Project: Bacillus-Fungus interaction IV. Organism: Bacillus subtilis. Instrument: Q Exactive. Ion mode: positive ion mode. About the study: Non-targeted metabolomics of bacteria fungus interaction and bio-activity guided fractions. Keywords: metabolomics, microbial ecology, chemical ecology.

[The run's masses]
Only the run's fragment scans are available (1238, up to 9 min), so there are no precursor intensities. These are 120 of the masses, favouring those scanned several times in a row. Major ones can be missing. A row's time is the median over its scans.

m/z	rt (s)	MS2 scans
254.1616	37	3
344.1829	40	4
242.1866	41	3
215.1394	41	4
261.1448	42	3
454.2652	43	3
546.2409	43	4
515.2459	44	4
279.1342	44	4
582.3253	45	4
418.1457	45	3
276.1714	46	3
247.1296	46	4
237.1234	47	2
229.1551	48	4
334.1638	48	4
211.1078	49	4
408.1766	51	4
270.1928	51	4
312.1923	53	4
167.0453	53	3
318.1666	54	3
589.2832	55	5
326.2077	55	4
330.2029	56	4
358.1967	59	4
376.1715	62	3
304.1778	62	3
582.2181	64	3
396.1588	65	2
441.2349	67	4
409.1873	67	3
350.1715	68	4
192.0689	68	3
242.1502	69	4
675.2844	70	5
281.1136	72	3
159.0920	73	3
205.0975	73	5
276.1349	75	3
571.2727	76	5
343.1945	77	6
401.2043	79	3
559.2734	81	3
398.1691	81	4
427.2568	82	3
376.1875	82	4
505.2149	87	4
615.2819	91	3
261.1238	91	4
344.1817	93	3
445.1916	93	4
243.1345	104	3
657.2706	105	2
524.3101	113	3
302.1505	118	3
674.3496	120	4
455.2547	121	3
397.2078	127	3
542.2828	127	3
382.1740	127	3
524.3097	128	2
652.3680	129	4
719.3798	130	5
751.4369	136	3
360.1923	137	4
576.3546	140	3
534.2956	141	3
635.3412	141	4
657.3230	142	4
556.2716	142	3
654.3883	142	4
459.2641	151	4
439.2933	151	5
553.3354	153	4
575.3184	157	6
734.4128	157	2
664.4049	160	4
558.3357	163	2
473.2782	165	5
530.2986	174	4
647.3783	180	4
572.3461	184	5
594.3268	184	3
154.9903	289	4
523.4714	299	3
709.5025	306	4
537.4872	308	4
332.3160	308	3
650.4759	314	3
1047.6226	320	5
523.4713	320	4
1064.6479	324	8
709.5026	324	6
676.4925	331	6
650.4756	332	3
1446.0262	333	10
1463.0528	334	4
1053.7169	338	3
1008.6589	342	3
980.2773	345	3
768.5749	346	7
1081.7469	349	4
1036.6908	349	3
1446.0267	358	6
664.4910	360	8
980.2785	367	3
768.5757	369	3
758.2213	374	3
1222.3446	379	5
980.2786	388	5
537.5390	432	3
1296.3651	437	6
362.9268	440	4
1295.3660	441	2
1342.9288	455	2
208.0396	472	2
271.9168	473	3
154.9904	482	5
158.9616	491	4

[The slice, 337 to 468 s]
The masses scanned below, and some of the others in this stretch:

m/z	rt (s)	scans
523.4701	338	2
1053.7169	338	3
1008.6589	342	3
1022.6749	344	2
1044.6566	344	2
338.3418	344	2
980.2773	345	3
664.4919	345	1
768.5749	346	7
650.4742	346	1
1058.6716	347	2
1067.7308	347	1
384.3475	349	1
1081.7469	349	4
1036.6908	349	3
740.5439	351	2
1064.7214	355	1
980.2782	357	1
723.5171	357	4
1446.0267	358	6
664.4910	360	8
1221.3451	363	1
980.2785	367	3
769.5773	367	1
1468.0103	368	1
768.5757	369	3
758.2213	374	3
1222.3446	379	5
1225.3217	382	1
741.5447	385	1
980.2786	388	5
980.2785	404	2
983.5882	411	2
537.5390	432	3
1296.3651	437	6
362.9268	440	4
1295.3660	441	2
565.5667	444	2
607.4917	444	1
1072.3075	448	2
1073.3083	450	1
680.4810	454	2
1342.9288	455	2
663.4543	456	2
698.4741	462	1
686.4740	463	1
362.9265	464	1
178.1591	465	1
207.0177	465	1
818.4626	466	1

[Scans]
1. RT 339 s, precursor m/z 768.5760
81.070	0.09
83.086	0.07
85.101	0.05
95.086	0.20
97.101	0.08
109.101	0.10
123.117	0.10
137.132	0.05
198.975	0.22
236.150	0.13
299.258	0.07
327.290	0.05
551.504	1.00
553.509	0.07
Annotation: Level 3: DGTS 37:7 | C47H77NO7 | [M+H]+.
Peak assignments:
- m/z 81.070 C6H9+
- m/z 83.086 C6H11+
- m/z 85.101 C6H13+
- m/z 95.086 C7H11+
- m/z 97.101 C7H13+
- m/z 109.101 C8H13+
- m/z 123.117 C9H15+
- m/z 137.132 C10H17+
- m/z 236.150 C10H22NO5+
- m/z 299.258 C18H35O3+
- m/z 327.290 C20H39O3+
- m/z 551.504 C35H67O4+

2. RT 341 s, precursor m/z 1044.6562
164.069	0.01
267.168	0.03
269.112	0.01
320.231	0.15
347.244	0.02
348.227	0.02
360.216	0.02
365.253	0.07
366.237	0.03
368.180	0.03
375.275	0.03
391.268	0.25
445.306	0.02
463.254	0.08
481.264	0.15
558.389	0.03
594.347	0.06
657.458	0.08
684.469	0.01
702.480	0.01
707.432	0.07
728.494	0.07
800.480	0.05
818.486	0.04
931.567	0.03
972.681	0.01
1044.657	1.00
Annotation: C52H91N7O13, seen as [M+Na]+. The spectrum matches Surfactin B, CC(C)CCCCCCCCC1CC(=O)NC(CCC(=O)O)C(=O)NC(CC(C)C)C(=O)NC(CC(C)C)C(=O)NC(C(C)C)C(=O)NC(CC(=O)O)C(=O)NC(CC(C)C)C(=O)NC(CC(C)C)C(=O)O1 (MSI level 2). Chain, branch and double-bond positions are not determined. Compound class: Organic acids and derivatives > Peptidomimetics.
Peak assignments:
- m/z 267.168 C12H24N2NaO3+
- m/z 1044.657 C52H91N7NaO13+ (precursor)

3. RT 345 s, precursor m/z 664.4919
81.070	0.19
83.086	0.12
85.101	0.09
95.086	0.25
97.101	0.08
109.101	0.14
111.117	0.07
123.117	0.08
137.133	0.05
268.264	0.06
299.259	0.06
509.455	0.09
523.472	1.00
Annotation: Fragments are those of a phosphatidylethanolamine. Mass fits PE 30:0, C35H70NO8P, as [M+H]+. Sum composition; the individual chains are not resolved.
Peak assignments:
- m/z 81.070 C6H9+
- m/z 83.086 C6H11+
- m/z 85.101 C6H13+
- m/z 95.086 C7H11+
- m/z 97.101 C7H13+
- m/z 109.101 C8H13+
- m/z 111.117 C8H15+
- m/z 123.117 C9H15+
- m/z 137.133 C10H17+
- m/z 268.264 C17H34NO+
- m/z 299.259 C18H35O3+
- m/z 509.455 C32H61O4+
- m/z 523.472 C33H63O4+

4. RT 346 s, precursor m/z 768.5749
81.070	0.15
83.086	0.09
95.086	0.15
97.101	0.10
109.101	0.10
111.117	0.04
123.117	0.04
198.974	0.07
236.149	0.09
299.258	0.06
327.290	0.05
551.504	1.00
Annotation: Level 3: DGTS 37:7 | C47H77NO7 | [M+H]+.
Peak assignments:
- m/z 81.070 C6H9+
- m/z 83.086 C6H11+
- m/z 95.086 C7H11+
- m/z 97.101 C7H13+
- m/z 109.101 C8H13+
- m/z 111.117 C8H15+
- m/z 123.117 C9H15+
- m/z 236.149 C10H22NO5+
- m/z 299.258 C18H35O3+
- m/z 327.290 C20H39O3+
- m/z 551.504 C35H67O4+

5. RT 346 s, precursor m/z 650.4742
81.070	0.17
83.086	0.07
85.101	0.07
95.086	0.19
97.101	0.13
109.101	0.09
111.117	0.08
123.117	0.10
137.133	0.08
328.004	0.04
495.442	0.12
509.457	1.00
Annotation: Fragments are those of a phosphatidylethanolamine. Mass fits PE 29:0, C34H68NO8P, as [M+H]+.
Peak assignments:
- m/z 81.070 C6H9+
- m/z 83.086 C6H11+
- m/z 85.101 C6H13+
- m/z 95.086 C7H11+
- m/z 97.101 C7H13+
- m/z 109.101 C8H13+
- m/z 111.117 C8H15+
- m/z 123.117 C9H15+
- m/z 137.133 C10H17+
- m/z 495.442 C31H59O4+
- m/z 509.457 C32H61O4+

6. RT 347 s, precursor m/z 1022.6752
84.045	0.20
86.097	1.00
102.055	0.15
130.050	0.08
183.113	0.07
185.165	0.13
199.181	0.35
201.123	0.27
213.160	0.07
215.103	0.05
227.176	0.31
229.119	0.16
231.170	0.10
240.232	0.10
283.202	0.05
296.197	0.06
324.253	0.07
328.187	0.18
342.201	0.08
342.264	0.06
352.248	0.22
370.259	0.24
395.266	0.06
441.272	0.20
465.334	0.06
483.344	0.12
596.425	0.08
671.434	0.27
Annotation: Appears at about the same time as scan 2, and the two masses fit one molecule, C52H91N7O13, as [M+Na]+ there and [M+H]+ here. That would make the ion C52H92N7O13+.
Chance of each structure for C52H91N7O13 [M+H]+:
- CC(C)CCCCCCCCCC1CC(=O)NC(CCC(=O)O)C(=O)NC(CC(C)C)C(=O)NC(CC(C)C)C(=O)NC(C(C)C)C(=O)NC(CC(=O)O)C(=O)NC(CC(C)C)C(=O)NC(C(C)C)C(=O)O1, p=0.44
- CCC(C)CCCCCCCCC1CC(=O)NC(CCC(=O)O)C(=O)NC(CC(C)C)C(=O)NC(CC(C)C)C(=O)NC(C(C)C)C(=O)NC(CC(=O)O)C(=O)NC(CC(C)C)C(=O)NC(C(C)C)C(=O)O1, p=0.12
- CCCCCCCCCCCCCC1OC(=O)C(CC(C)C)NC(=O)C(CC(C)C)NC(=O)C(CC(=O)O)NC(=O)C(C(C)C)NC(=O)C(CC(C)C)NC(=O)C(C(C)C)NC(=O)C(CCC(=O)O)NC1=O, p=0.04
- other, p=0.40
Peak assignments:
- m/z 84.045 C4H6NO+
- m/z 86.097 C5H12N+
- m/z 102.055 C4H8NO2+
- m/z 130.050 C5H8NO3+
- m/z 183.113 C9H15N2O2+
- m/z 185.165 C10H21N2O+
- m/z 199.181 C11H23N2O+
- m/z 201.123 C9H17N2O3+
- m/z 213.160 C11H21N2O2+
- m/z 227.176 C12H23N2O2+
- m/z 229.119 C10H17N2O4+
- m/z 231.170 C11H23N2O3+
- m/z 240.232 C15H30NO+
- m/z 283.202 C15H27N2O3+
- m/z 296.197 C15H26N3O3+
- m/z 324.253 C19H34NO3+

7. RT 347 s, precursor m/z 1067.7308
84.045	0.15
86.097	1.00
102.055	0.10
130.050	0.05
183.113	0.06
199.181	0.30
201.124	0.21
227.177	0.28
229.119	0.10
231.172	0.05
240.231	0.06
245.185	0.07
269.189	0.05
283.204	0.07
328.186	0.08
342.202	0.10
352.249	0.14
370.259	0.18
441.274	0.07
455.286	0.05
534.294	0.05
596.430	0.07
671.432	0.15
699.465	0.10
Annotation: Likely formula C54H95N7O13 ([M+NH4]+, ion C54H99N8O13+). (p = 0.94). Likely class: Peptidomimetics.
Chance of each structure for C54H95N7O13 [M+NH4]+:
- Surfactin D, CC(C)CCCCCCCCCCC1CC(=O)NC(CCC(=O)O)C(=O)NC(CC(C)C)C(=O)NC(CC(C)C)C(=O)NC(C(C)C)C(=O)NC(CC(=O)O)C(=O)NC(CC(C)C)C(=O)NC(CC(C)C)C(=O)O1, p=0.10
- other, p=0.90
Peak assignments:
- m/z 84.045 C4H6NO+
- m/z 86.097 C5H12N+
- m/z 102.055 C4H8NO2+
- m/z 130.050 C5H8NO3+
- m/z 183.113 C9H15N2O2+
- m/z 199.181 C11H23N2O+
- m/z 201.124 C9H17N2O3+
- m/z 227.177 C12H23N2O2+
- m/z 229.119 C10H17N2O4+
- m/z 231.172 C11H23N2O3+
- m/z 328.186 C15H26N3O5+

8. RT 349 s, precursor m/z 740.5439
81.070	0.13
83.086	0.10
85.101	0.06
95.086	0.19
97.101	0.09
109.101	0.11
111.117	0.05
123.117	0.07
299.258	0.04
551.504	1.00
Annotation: PG 32:0, C38H75O10P, [M+NH4]+; phosphatidylglycerol (or its isomer BMP) by its class-specific fragments.
Peak assignments:
- m/z 81.070 C6H9+
- m/z 83.086 C6H11+
- m/z 85.101 C6H13+
- m/z 95.086 C7H11+
- m/z 97.101 C7H13+
- m/z 109.101 C8H13+
- m/z 111.117 C8H15+
- m/z 123.117 C9H15+
- m/z 299.258 C18H35O3+
- m/z 551.504 C35H67O4+

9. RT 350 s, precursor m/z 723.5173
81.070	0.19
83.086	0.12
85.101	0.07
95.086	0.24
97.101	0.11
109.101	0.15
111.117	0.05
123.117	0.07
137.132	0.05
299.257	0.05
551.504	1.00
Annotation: Likely formula C38H75O10P ([M+H]+, ion C38H76O10P+). (p = 0.98). Likely class: Glycerophospholipids.
Peak assignments:
- m/z 81.070 C6H9+
- m/z 83.086 C6H11+
- m/z 85.101 C6H13+
- m/z 95.086 C7H11+
- m/z 97.101 C7H13+
- m/z 109.101 C8H13+
- m/z 111.117 C8H15+
- m/z 123.117 C9H15+
- m/z 137.132 C10H17+
- m/z 299.257 C18H35O3+
- m/z 551.504 C35H67O4+

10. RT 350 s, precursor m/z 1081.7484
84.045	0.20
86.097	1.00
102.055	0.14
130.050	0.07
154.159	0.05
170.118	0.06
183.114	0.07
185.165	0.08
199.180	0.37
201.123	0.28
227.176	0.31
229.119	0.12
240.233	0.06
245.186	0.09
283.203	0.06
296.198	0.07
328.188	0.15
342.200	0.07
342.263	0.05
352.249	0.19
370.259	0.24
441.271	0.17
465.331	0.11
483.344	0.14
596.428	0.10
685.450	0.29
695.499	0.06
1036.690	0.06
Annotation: Likely formula C55H97N7O13 ([M+NH4]+, ion C55H101N8O13+). (p = 0.94). Likely class: Peptidomimetics.
Peak assignments:
- m/z 84.045 C4H6NO+
- m/z 86.097 C5H12N+
- m/z 102.055 C4H8NO2+
- m/z 130.050 C5H8NO3+
- m/z 154.159 C10H20N+
- m/z 170.118 C9H16NO2+
- m/z 183.114 C9H15N2O2+
- m/z 185.165 C10H21N2O+
- m/z 199.180 C11H23N2O+
- m/z 201.123 C9H17N2O3+
- m/z 227.176 C12H23N2O2+
- m/z 240.233 C15H30NO+
- m/z 245.186 C12H25N2O3+
- m/z 283.203 C15H27N2O3+
- m/z 296.198 C15H26N3O3+
- m/z 1036.690 C53H94N7O13+ (loss of C2H7N)

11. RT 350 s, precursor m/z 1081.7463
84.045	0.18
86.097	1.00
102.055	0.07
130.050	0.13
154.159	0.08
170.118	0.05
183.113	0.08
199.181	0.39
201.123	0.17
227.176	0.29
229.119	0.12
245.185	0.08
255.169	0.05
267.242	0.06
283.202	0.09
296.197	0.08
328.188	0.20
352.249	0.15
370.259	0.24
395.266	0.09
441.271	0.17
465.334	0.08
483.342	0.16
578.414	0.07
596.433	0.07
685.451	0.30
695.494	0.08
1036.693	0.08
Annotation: Likely formula C55H97N7O13 ([M+NH4]+, ion C55H101N8O13+). (p = 0.94). Likely class: Peptidomimetics.
Peak assignments:
- m/z 84.045 C4H6NO+
- m/z 86.097 C5H12N+
- m/z 102.055 C4H8NO2+
- m/z 130.050 C5H8NO3+
- m/z 154.159 C10H20N+
- m/z 170.118 C9H16NO2+
- m/z 183.113 C9H15N2O2+
- m/z 199.181 C11H23N2O+
- m/z 201.123 C9H17N2O3+
- m/z 227.176 C12H23N2O2+
- m/z 245.185 C12H25N2O3+
- m/z 255.169 C9H19N8O+
- m/z 283.202 C15H27N2O3+
- m/z 296.197 C15H26N3O3+
- m/z 1036.693 C53H94N7O13+ (loss of C2H7N)

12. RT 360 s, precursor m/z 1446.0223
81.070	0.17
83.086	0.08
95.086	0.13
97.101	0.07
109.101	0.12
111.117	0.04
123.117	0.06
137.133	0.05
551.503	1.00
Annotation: Best ion formula, uncertain: C76H151O20P2+. This ion alone may not settle the call. Much of the strong signal is not assigned to this ion.

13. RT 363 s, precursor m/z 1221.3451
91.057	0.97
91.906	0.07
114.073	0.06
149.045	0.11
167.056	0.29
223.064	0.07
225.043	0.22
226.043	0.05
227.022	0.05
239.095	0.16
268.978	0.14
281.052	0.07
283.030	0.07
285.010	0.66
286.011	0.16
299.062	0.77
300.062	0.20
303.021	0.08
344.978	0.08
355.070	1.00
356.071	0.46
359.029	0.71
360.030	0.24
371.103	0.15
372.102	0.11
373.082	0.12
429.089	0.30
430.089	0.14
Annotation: Likely siloxane background ion. (p = 0.95)

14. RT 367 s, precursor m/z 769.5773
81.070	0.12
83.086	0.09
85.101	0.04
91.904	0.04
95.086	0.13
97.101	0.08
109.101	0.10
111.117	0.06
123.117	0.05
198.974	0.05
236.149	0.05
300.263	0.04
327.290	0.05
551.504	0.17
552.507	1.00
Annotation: By mass alone: 111.117 C8H15+, 109.101 C8H13+, 97.101 C7H13+, 95.086 C7H11+, 83.086 C6H11+, 81.070 C6H9+. Formula: undetermined. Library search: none.

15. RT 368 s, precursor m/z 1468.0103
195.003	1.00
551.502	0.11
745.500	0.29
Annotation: Best ion formula, uncertain: C76H150NaO20P2+.
Peak assignments:
- m/z 195.003 C3H9NaO6P+

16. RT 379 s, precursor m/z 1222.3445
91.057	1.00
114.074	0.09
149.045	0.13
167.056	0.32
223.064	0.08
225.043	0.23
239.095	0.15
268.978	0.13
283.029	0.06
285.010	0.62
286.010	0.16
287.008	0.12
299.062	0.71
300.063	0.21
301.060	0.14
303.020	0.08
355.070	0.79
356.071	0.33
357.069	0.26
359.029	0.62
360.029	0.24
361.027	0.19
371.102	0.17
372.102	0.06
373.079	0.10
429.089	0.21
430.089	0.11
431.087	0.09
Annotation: Likely siloxane background ion. (p = 0.95)

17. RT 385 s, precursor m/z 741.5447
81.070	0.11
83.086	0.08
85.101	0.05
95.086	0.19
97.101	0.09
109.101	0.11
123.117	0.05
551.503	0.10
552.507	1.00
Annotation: Best ion formula, uncertain: C38H79NO10P+. The selected precursor is its M+1 isotope peak.

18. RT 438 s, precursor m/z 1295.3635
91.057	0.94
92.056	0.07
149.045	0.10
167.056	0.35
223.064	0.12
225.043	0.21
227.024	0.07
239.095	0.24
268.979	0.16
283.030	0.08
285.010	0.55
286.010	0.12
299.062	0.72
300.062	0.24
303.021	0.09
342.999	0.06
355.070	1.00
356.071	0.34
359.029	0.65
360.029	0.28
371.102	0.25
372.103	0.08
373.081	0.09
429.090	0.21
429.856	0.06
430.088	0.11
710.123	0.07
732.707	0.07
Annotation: Likely siloxane background ion. (p = 0.95)

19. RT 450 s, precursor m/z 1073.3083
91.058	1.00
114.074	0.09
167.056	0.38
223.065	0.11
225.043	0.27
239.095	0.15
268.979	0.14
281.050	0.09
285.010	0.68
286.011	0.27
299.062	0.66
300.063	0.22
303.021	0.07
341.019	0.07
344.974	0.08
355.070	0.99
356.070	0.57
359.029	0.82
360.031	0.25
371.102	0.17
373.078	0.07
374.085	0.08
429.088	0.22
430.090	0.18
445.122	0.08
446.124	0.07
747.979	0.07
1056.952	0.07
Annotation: Likely siloxane background ion. (p = 0.95)

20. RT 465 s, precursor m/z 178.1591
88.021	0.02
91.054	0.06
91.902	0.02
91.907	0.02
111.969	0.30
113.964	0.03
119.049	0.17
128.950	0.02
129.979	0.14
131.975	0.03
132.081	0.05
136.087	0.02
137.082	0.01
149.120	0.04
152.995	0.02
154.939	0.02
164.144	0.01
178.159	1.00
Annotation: Best ion formula, uncertain: C12H20N+.

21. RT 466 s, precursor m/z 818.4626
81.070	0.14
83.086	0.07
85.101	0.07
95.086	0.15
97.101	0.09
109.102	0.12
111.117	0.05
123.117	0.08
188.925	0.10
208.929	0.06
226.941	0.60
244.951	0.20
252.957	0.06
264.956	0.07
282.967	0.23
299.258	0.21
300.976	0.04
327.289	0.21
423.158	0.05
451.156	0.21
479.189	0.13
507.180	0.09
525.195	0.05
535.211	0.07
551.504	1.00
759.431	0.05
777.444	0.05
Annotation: By mass alone: 123.117 C9H15+, 111.117 C8H15+, 109.102 C8H13+, 97.101 C7H13+, 95.086 C7H11+, 85.101 C6H13+, 83.086 C6H11+, 81.070 C6H9+. Formula: undetermined. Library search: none.

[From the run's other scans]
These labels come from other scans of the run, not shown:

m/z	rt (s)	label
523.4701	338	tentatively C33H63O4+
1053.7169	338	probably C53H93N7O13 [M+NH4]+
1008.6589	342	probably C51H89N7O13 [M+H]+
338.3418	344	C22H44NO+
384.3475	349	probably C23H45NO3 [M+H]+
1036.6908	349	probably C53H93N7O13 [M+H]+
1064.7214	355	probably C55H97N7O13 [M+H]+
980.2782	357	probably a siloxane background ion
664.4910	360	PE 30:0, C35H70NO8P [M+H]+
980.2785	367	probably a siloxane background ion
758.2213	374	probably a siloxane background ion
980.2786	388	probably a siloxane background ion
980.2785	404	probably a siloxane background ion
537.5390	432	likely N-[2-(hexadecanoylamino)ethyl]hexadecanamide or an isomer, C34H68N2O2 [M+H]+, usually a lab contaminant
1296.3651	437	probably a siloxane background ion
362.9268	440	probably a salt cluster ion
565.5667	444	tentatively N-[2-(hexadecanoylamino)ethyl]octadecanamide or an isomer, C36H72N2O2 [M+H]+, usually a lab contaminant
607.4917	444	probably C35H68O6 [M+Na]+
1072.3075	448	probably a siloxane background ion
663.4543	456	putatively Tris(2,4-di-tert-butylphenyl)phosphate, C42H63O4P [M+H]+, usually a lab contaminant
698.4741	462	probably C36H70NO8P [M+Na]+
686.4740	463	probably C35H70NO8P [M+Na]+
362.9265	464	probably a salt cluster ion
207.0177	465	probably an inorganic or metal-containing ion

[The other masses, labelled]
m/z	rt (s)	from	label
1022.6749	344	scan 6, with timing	probably [M+H]+ of the molecule that gives 1044.6566 (putatively Surfactin B or an isomer)
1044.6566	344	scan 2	putatively Surfactin B or an isomer, C52H91N7O13 [M+Na]+
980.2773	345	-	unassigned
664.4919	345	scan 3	PE 30:0, C35H70NO8P [M+H]+
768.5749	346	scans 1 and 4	DGTS 37:7, C47H77NO7 [M+H]+
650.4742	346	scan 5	PE 29:0, C34H68NO8P [M+H]+
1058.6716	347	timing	probably [M+Na]+ of the molecule that gives 1036.6908 (C53H93N7O13)
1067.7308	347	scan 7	probably C54H95N7O13 [M+NH4]+
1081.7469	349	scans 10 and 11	probably C55H97N7O13 [M+NH4]+
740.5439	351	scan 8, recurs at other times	PG 32:0 or its isomer BMP, C38H75O10P [M+NH4]+ (perhaps background, or a peak's tail)
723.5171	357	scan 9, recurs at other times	probably C38H75O10P [M+H]+ (perhaps background, or a peak's tail)
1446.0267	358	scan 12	tentatively C76H151O20P2+ (the spectrum may be mixed)
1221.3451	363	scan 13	probably a siloxane background ion
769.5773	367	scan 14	unassigned
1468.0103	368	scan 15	tentatively C76H150NaO20P2+
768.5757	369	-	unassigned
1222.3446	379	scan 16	probably a siloxane background ion
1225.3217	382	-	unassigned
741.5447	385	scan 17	perhaps an isotope peak of C38H79NO10P+
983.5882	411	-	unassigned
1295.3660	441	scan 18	probably a siloxane background ion
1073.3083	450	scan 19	probably a siloxane background ion
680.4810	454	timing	probably [M+NH4]+ of the molecule that gives 663.4543 (putatively Tris(2,4-di-tert-butylphenyl)phosphate), usually a lab contaminant
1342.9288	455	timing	probably [2M+NH4]+ of the molecule that gives 663.4543 (putatively Tris(2,4-di-tert-butylphenyl)phosphate), usually a lab contaminant
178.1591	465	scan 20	tentatively C12H20N+
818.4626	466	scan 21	unassigned

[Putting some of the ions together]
- At 344 s, 2 masses probably come from one molecule, putatively Surfactin B or an isomer (C52H91N7O13): 1044.6566 [M+Na]+ and 1022.6749 [M+H]+.
- At 349 s, 2 masses probably come from one molecule, C53H93N7O13: 1036.6908 [M+H]+ and 1058.6716 [M+Na]+.
- At 456 s, 3 masses probably come from one molecule, putatively Tris(2,4-di-tert-butylphenyl)phosphate (C42H63O4P), usually a lab contaminant: 663.4543 [M+H]+, 680.4810 [M+NH4]+ and 1342.9288 [2M+NH4]+.